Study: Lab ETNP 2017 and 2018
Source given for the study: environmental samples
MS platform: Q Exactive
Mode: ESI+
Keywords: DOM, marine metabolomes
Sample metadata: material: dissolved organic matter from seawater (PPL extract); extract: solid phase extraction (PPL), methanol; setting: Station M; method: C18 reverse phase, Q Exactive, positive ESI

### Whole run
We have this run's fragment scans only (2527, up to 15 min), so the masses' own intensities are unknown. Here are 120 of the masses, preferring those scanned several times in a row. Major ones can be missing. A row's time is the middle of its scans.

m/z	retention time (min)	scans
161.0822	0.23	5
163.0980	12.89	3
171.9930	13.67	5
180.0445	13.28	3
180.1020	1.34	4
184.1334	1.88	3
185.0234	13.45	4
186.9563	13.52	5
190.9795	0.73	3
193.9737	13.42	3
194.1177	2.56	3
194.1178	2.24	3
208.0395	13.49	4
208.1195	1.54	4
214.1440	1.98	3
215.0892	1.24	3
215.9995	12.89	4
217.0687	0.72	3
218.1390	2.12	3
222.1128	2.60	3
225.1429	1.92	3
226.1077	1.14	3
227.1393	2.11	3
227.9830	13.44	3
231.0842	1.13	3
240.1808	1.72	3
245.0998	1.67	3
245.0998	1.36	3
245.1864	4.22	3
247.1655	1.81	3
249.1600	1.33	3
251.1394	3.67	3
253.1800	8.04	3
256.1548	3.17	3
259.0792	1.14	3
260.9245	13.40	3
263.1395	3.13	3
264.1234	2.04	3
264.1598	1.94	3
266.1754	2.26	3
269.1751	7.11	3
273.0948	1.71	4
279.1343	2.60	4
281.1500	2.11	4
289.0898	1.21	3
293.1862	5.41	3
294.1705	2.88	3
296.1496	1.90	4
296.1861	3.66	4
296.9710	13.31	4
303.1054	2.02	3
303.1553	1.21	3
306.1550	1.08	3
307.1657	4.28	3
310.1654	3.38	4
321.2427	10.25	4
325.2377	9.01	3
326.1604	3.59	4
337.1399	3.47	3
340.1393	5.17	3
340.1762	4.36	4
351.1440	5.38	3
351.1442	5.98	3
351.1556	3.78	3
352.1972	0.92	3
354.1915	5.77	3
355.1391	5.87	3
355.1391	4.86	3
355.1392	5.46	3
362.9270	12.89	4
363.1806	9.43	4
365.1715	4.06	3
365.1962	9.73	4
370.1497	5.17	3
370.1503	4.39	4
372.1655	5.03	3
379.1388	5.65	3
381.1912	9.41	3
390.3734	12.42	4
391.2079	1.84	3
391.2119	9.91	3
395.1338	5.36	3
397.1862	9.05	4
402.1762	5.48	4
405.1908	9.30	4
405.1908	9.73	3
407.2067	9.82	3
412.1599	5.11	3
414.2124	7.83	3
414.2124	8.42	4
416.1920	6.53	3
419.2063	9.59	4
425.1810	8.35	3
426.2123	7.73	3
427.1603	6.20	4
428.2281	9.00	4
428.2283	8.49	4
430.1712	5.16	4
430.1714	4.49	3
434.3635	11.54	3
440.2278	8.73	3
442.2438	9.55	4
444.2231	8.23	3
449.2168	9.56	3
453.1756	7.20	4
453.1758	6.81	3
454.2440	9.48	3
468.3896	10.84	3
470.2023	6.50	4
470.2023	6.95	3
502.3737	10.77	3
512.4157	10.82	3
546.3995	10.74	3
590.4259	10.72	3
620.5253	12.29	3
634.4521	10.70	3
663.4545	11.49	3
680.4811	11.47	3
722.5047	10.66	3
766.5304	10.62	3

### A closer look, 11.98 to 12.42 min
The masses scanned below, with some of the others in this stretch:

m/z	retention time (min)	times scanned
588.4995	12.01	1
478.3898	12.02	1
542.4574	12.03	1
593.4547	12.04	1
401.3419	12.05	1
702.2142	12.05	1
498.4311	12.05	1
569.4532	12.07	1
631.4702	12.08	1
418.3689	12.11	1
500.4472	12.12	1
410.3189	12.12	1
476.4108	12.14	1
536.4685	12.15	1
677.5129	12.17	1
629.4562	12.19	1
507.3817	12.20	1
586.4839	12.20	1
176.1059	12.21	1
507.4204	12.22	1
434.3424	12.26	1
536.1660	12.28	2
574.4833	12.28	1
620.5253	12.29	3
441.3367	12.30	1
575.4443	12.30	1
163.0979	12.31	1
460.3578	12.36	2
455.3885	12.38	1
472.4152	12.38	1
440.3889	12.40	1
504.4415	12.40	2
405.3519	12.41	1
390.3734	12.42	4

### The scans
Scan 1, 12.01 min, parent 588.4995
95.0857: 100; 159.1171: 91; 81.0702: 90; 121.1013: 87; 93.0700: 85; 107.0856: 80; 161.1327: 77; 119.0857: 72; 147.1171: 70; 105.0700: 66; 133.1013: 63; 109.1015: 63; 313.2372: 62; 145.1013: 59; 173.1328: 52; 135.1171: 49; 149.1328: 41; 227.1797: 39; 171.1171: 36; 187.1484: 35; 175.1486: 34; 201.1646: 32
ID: Best ion formula, uncertain: C37H66NO4+. Estimated probability 0.78.
Peaks: 81.0702 C6H9+; 93.0700 C7H9+; 95.0857 C7H11+; 105.0700 C8H9+; 107.0856 C8H11+; 109.1015 C8H13+; 119.0857 C9H11+; 121.1013 C9H13+; 133.1013 C10H13+; 135.1171 C10H15+; 145.1013 C11H13+; 147.1171 C11H15+; 149.1328 C11H17+; 159.1171 C12H15+; 161.1327 C12H17+; 171.1171 C13H15+; 173.1328 C13H17+; 175.1486 C13H19+; 187.1484 C14H19+; 201.1646 C15H21+; 227.1797 C17H23+; 313.2372 C18H33O4+

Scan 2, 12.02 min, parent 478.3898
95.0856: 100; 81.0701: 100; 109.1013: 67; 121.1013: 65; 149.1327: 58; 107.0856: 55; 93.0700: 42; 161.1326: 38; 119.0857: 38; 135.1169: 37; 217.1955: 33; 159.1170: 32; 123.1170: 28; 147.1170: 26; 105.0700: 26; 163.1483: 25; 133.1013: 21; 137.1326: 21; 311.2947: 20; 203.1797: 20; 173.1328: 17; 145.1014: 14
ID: Ion formula C29H52NO4+; adduct and structure open. Estimated probability 0.99.
Peaks: 81.0701 C6H9+; 93.0700 C7H9+; 95.0856 C7H11+; 105.0700 C8H9+; 107.0856 C8H11+; 109.1013 C8H13+; 119.0857 C9H11+; 121.1013 C9H13+; 123.1170 C9H15+; 133.1013 C10H13+; 135.1169 C10H15+; 137.1326 C10H17+; 145.1014 C11H13+; 147.1170 C11H15+; 149.1327 C11H17+; 159.1170 C12H15+; 161.1326 C12H17+; 163.1483 C12H19+; 173.1328 C13H17+; 203.1797 C15H23+; 217.1955 C16H25+; 311.2947 C20H39O2+

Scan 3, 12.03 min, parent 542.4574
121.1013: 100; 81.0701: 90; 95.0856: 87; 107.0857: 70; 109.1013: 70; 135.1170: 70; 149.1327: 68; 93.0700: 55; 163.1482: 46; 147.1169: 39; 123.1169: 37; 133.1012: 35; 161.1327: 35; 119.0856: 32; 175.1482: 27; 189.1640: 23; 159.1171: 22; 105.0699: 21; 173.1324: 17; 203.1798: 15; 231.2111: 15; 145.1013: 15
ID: Ion formula C35H60NO3+; adduct and structure open. Estimated probability 0.95. Likely class: Prenol lipids.
Peaks: 81.0701 C6H9+; 93.0700 C7H9+; 95.0856 C7H11+; 105.0699 C8H9+; 107.0857 C8H11+; 109.1013 C8H13+; 119.0856 C9H11+; 121.1013 C9H13+; 123.1169 C9H15+; 133.1012 C10H13+; 135.1170 C10H15+; 145.1013 C11H13+; 147.1169 C11H15+; 149.1327 C11H17+; 159.1171 C12H15+; 161.1327 C12H17+; 163.1482 C12H19+; 173.1324 C13H17+; 175.1482 C13H19+; 189.1640 C14H21+; 203.1798 C15H23+; 231.2111 C17H27+

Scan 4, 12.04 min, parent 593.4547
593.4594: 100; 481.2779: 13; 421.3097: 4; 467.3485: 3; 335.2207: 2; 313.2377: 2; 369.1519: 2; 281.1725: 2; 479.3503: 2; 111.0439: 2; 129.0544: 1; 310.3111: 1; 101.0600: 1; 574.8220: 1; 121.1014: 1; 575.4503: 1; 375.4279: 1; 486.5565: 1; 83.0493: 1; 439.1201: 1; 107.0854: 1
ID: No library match. No formula scored well. Small ions: 129.0544 C6H9O3+, 121.1014 C9H13+, 111.0439 C6H7O2+, 101.0600 C5H9O2+.

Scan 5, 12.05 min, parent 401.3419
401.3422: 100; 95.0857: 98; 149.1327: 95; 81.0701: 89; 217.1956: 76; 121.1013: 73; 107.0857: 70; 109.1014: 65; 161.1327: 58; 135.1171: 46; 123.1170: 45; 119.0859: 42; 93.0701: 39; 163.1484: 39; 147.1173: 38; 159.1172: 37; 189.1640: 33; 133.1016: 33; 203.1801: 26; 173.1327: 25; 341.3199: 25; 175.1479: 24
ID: Ion formula C27H45O2+; adduct and structure open. Estimated probability 1.00.
Peaks: 81.0701 C6H9+; 93.0701 C7H9+; 95.0857 C7H11+; 107.0857 C8H11+; 109.1014 C8H13+; 119.0859 C9H11+; 121.1013 C9H13+; 123.1170 C9H15+; 133.1016 C10H13+; 135.1171 C10H15+; 147.1173 C11H15+; 149.1327 C11H17+; 159.1172 C12H15+; 161.1327 C12H17+; 163.1484 C12H19+; 173.1327 C13H17+; 175.1479 C13H19+; 189.1640 C14H21+; 203.1801 C15H23+; 217.1956 C16H25+; 341.3199 C25H41+; 401.3422 C27H45O2+ (precursor)

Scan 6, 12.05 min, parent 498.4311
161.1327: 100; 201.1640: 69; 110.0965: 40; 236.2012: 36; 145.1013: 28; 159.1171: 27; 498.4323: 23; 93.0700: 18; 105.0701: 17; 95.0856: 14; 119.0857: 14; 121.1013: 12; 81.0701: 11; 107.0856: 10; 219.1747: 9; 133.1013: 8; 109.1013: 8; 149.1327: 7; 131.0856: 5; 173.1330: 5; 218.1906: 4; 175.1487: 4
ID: Ion formula C33H56NO2+; adduct and structure open. Estimated probability 0.95.
Peaks: 81.0701 C6H9+; 93.0700 C7H9+; 95.0856 C7H11+; 105.0701 C8H9+; 107.0856 C8H11+; 109.1013 C8H13+; 110.0965 C7H12N+; 119.0857 C9H11+; 121.1013 C9H13+; 131.0856 C10H11+; 133.1013 C10H13+; 145.1013 C11H13+; 149.1327 C11H17+; 159.1171 C12H15+; 161.1327 C12H17+; 173.1330 C13H17+; 201.1640 C15H21+; 218.1906 C15H24N+; 219.1747 C15H23O+; 236.2012 C15H26NO+; 498.4323 C33H56NO2+ (precursor)

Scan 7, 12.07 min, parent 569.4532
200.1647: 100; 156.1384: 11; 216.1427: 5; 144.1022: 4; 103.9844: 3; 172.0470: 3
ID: Best ion formula, uncertain: C35H62NaO4+. This ion alone may not settle the call. Much of the strong signal is not assigned to this ion.

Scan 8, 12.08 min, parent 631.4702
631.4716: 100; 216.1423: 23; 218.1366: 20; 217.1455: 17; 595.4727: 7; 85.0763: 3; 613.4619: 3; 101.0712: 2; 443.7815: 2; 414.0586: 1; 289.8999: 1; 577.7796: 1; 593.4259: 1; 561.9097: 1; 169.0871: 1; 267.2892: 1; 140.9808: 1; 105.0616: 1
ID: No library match. No formula scored well. Small ions: 101.0712 C4H9N2O+, 85.0763 C4H9N2+.

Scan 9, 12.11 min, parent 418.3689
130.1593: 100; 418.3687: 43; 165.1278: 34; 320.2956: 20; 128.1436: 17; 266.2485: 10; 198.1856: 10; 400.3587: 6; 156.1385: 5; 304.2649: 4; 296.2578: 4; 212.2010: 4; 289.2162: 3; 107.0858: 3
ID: Best ion formula, uncertain: C27H48NO2+. Estimated probability 0.78.
Peaks: 128.1436 C8H18N+; 130.1593 C8H20N+; 156.1385 C9H18NO+; 165.1278 C11H17O+; 198.1856 C12H24NO+; 266.2485 C17H32NO+; 296.2578 C18H34NO2+; 320.2956 C21H38NO+; 400.3587 C27H46NO+; 418.3687 C27H48NO2+ (precursor)

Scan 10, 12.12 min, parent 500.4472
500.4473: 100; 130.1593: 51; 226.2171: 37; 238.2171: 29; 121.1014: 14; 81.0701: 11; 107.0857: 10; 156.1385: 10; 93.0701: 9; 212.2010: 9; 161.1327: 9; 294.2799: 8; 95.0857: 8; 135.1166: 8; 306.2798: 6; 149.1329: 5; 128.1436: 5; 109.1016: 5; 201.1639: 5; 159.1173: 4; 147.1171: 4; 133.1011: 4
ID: Best ion formula, uncertain: C33H58NO2+. Estimated probability 0.80.
Peaks: 81.0701 C6H9+; 93.0701 C7H9+; 95.0857 C7H11+; 107.0857 C8H11+; 109.1016 C8H13+; 121.1014 C9H13+; 128.1436 C8H18N+; 130.1593 C8H20N+; 133.1011 C10H13+; 135.1166 C10H15+; 147.1171 C11H15+; 149.1329 C11H17+; 156.1385 C9H18NO+; 159.1173 C12H15+; 161.1327 C12H17+; 201.1639 C15H21+; 212.2010 C13H26NO+; 226.2171 C14H28NO+; 238.2171 C15H28NO+; 294.2799 C19H36NO+; 306.2798 C20H36NO+; 500.4473 C33H58NO2+ (precursor)

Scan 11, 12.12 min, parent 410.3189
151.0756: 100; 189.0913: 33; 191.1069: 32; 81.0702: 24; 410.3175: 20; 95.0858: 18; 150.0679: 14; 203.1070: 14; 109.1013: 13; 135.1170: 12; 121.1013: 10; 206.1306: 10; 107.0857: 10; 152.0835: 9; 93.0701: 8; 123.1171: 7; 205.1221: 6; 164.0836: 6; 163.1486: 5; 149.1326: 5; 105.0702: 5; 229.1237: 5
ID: Precursor ion composition C28H42O2+; no structure assigned.
Peaks: 81.0702 C6H9+; 93.0701 C7H9+; 95.0858 C7H11+; 105.0702 C8H9+; 107.0857 C8H11+; 109.1013 C8H13+; 121.1013 C9H13+; 123.1171 C9H15+; 135.1170 C10H15+; 149.1326 C11H17+; 150.0679 C9H10O2+•; 151.0756 C9H11O2+; 163.1486 C12H19+; 189.0913 C12H13O2+; 191.1069 C12H15O2+; 203.1070 C13H15O2+; 205.1221 C13H17O2+; 206.1306 C13H18O2+•; 410.3175 C28H42O2+ (precursor)

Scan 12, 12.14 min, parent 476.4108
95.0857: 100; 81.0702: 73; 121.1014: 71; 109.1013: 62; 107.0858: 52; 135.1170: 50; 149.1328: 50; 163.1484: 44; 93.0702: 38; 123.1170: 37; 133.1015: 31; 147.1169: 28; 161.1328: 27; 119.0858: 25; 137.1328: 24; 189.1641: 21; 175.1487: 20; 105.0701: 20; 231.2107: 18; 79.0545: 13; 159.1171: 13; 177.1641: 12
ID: Likely formula C30H50O3 ([M+NH4]+, ion C30H54NO3+). Estimated probability 0.92. Likely class: Prenol lipids.
Peaks: 79.0545 C6H7+; 81.0702 C6H9+; 93.0702 C7H9+; 95.0857 C7H11+; 105.0701 C8H9+; 107.0858 C8H11+; 109.1013 C8H13+; 119.0858 C9H11+; 121.1014 C9H13+; 123.1170 C9H15+; 133.1015 C10H13+; 135.1170 C10H15+; 137.1328 C10H17+; 147.1169 C11H15+; 149.1328 C11H17+; 159.1171 C12H15+; 161.1328 C12H17+; 163.1484 C12H19+; 175.1487 C13H19+; 177.1641 C13H21+; 189.1641 C14H21+; 231.2107 C17H27+

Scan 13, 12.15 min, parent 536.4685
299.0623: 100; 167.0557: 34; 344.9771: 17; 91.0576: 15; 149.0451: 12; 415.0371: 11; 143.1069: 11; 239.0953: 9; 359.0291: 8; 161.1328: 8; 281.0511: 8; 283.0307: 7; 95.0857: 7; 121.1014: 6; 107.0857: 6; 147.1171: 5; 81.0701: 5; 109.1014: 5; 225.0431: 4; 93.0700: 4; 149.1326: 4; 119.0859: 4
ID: Likely siloxane background ion. Estimated probability 0.95.

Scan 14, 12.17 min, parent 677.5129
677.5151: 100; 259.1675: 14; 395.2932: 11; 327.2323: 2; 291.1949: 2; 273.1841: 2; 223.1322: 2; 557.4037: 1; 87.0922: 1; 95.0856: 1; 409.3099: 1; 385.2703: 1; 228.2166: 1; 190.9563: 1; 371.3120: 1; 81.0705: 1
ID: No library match. No formula scored well. Small ions: 95.0856 C7H11+, 87.0922 C4H11N2+, 81.0705 C6H9+.

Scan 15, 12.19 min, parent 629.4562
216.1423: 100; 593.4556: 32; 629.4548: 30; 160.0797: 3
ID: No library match. Ranked ion formulas (unconfirmed): C34H65N2O6S+, score 0.11.

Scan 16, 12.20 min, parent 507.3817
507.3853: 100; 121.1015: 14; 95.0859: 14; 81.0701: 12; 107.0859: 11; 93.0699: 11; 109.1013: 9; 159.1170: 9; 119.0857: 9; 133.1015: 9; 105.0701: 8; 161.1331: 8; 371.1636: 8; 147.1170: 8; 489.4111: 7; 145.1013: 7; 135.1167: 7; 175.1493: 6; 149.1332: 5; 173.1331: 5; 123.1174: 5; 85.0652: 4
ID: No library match. Ranked ion formulas (unconfirmed): C27H56O6P+, score 0.48. Small ions: 173.1331 C13H17+, 161.1331 C12H17+, 159.1170 C12H15+, 147.1170 C11H15+, 145.1013 C11H13+, 135.1167 C10H15+, 133.1015 C10H13+, 123.1174 C9H15+, 121.1015 C9H13+, 119.0857 C9H11+, 109.1013 C8H13+, 107.0859 C8H11+, 105.0701 C8H9+, 95.0859 C7H11+, 93.0699 C7H9+, 85.0652 C5H9O+, 81.0701 C6H9+.

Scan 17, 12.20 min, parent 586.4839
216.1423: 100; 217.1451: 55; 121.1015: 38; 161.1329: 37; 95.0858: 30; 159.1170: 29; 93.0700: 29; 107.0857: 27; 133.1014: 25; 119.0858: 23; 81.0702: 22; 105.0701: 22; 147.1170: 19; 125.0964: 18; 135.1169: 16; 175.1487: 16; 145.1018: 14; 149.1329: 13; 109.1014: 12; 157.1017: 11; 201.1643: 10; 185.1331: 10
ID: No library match. No formula scored well. Small ions: 161.1329 C12H17+, 159.1170 C12H15+, 157.1017 C12H13+, 149.1329 C11H17+, 147.1170 C11H15+, 145.1018 C11H13+, 135.1169 C10H15+, 133.1014 C10H13+, 125.0964 C8H13O+, 121.1015 C9H13+, 119.0858 C9H11+, 109.1014 C8H13+, 107.0857 C8H11+, 105.0701 C8H9+, 95.0858 C7H11+, 93.0700 C7H9+, 81.0702 C6H9+.

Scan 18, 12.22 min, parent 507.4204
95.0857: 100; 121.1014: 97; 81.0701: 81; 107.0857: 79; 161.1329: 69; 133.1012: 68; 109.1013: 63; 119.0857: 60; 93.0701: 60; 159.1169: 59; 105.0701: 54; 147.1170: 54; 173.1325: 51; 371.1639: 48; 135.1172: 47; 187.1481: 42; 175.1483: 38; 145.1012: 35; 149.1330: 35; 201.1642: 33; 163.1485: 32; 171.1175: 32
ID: Formula only (level 4): ion C35H55O2+; adduct uncertain.
Peaks: 81.0701 C6H9+; 93.0701 C7H9+; 95.0857 C7H11+; 105.0701 C8H9+; 107.0857 C8H11+; 109.1013 C8H13+; 119.0857 C9H11+; 121.1014 C9H13+; 133.1012 C10H13+; 135.1172 C10H15+; 145.1012 C11H13+; 147.1170 C11H15+; 149.1330 C11H17+; 159.1169 C12H15+; 161.1329 C12H17+; 163.1485 C12H19+; 171.1175 C13H15+; 173.1325 C13H17+; 175.1483 C13H19+; 187.1481 C14H19+; 201.1642 C15H21+

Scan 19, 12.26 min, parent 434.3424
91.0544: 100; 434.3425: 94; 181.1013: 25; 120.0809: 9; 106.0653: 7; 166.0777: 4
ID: Best ion formula, uncertain: C30H44NO+. Estimated probability 0.65.
Peaks: 91.0544 C7H7+; 106.0653 C7H8N+; 120.0809 C8H10N+; 181.1013 C14H13+; 434.3425 C30H44NO+ (precursor)

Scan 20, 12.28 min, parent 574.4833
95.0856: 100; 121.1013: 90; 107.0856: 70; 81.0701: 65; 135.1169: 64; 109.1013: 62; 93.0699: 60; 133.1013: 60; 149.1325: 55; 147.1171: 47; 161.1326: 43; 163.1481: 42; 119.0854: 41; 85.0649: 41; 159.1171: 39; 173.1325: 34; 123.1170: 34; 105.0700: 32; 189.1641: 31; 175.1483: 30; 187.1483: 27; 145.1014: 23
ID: Best formula C36H60O4 as [M+NH4]+; not identified further.
Peaks: 81.0701 C6H9+; 85.0649 C5H9O+; 93.0699 C7H9+; 95.0856 C7H11+; 105.0700 C8H9+; 107.0856 C8H11+; 109.1013 C8H13+; 119.0854 C9H11+; 121.1013 C9H13+; 123.1170 C9H15+; 133.1013 C10H13+; 135.1169 C10H15+; 145.1014 C11H13+; 147.1171 C11H15+; 149.1325 C11H17+; 159.1171 C12H15+; 161.1326 C12H17+; 163.1481 C12H19+; 173.1325 C13H17+; 175.1483 C13H19+; 187.1483 C14H19+; 189.1641 C14H21+

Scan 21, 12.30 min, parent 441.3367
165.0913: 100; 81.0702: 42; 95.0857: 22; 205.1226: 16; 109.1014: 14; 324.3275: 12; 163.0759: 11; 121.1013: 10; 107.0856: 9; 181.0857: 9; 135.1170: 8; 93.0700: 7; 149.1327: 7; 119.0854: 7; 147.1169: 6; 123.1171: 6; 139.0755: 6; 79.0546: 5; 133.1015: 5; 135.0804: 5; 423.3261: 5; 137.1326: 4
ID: Likely formula C29H44O3 ([M+H]+, ion C29H45O3+). Estimated probability 0.79.
Peaks: 79.0546 C6H7+; 81.0702 C6H9+; 93.0700 C7H9+; 95.0857 C7H11+; 107.0856 C8H11+; 109.1014 C8H13+; 119.0854 C9H11+; 121.1013 C9H13+; 123.1171 C9H15+; 133.1015 C10H13+; 135.0804 C9H11O+; 135.1170 C10H15+; 137.1326 C10H17+; 139.0755 C8H11O2+; 147.1169 C11H15+; 149.1327 C11H17+; 163.0759 C10H11O2+; 165.0913 C10H13O2+; 181.0857 C10H13O3+; 205.1226 C13H17O2+; 423.3261 C29H43O2+
Chance of each structure for C29H44O3 [M+H]+: Vatiquinone, CC(C)=CCCC(C)=CCCC(C)=CCCC(C)(O)CCC1=C(C)C(=O)C(C)=C(C)C1=O 0.41; 13'-hydroxy-alpha-tocotrienol, CC(=CCCC(C)=CCCC(C)=CCCC1(C)CCc2c(C)c(O)c(C)c(C)c2O1)CO 0.13; CC(C)=CCCC(C)=CCCC(C)=CCCC1(C)CCc2c(CO)c(O)c(C)c(C)c2O1 0.06; other 0.40

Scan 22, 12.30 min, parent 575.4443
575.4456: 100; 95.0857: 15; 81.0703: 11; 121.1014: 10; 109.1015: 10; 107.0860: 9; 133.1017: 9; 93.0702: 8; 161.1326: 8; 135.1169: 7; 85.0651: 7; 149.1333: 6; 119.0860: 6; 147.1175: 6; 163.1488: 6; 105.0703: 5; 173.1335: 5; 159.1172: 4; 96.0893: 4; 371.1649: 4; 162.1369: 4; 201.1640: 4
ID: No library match. No formula scored well. Small ions: 163.1488 C12H19+, 161.1326 C12H17+, 159.1172 C12H15+, 147.1175 C11H15+, 135.1169 C10H15+, 133.1017 C10H13+, 121.1014 C9H13+, 119.0860 C9H11+, 109.1015 C8H13+, 107.0860 C8H11+, 105.0703 C8H9+, 95.0857 C7H11+, 93.0702 C7H9+, 85.0651 C5H9O+, 81.0703 C6H9+.

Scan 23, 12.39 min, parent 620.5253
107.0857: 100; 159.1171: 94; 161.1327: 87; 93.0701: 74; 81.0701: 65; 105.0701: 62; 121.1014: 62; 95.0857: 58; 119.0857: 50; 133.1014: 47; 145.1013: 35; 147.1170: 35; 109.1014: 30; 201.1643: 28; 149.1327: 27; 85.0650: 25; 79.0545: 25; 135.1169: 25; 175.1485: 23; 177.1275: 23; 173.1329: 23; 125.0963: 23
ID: Best ion formula, uncertain: C38H70NO5+. Estimated probability 0.80.
Peaks: 79.0545 C6H7+; 81.0701 C6H9+; 85.0650 C5H9O+; 93.0701 C7H9+; 95.0857 C7H11+; 105.0701 C8H9+; 107.0857 C8H11+; 109.1014 C8H13+; 119.0857 C9H11+; 121.1014 C9H13+; 125.0963 C8H13O+; 133.1014 C10H13+; 135.1169 C10H15+; 145.1013 C11H13+; 147.1170 C11H15+; 149.1327 C11H17+; 159.1171 C12H15+; 161.1327 C12H17+; 173.1329 C13H17+; 175.1485 C13H19+; 177.1275 C12H17O+; 201.1643 C15H21+

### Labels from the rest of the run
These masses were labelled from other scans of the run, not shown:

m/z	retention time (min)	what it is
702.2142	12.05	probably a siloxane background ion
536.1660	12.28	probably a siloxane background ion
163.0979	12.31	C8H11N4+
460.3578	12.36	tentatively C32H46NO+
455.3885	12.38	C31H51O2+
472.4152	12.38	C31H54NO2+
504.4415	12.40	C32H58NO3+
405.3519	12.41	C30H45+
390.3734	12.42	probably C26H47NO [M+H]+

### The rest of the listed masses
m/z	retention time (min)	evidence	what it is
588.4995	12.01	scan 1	tentatively C37H66NO4+
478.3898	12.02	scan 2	C29H52NO4+
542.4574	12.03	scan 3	C35H60NO3+
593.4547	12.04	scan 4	unassigned
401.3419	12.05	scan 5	C27H45O2+
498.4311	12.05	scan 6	C33H56NO2+
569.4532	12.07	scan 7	tentatively C35H62NaO4+ (the spectrum may be mixed)
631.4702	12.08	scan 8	unassigned
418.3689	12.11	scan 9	tentatively C27H48NO2+
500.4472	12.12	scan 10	tentatively C33H58NO2+
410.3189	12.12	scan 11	C28H42O2+
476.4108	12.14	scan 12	probably C30H50O3 [M+NH4]+
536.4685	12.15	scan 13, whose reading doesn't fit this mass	unassigned
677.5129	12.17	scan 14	unassigned
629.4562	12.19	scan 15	unassigned
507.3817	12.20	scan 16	unassigned
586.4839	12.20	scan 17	unassigned
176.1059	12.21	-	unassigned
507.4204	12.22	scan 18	C35H55O2+
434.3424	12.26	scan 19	tentatively C30H44NO+
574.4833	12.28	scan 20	probably C36H60O4 [M+NH4]+
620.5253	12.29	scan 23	tentatively C38H70NO5+
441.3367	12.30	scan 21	probably C29H44O3 [M+H]+
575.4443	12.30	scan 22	unassigned
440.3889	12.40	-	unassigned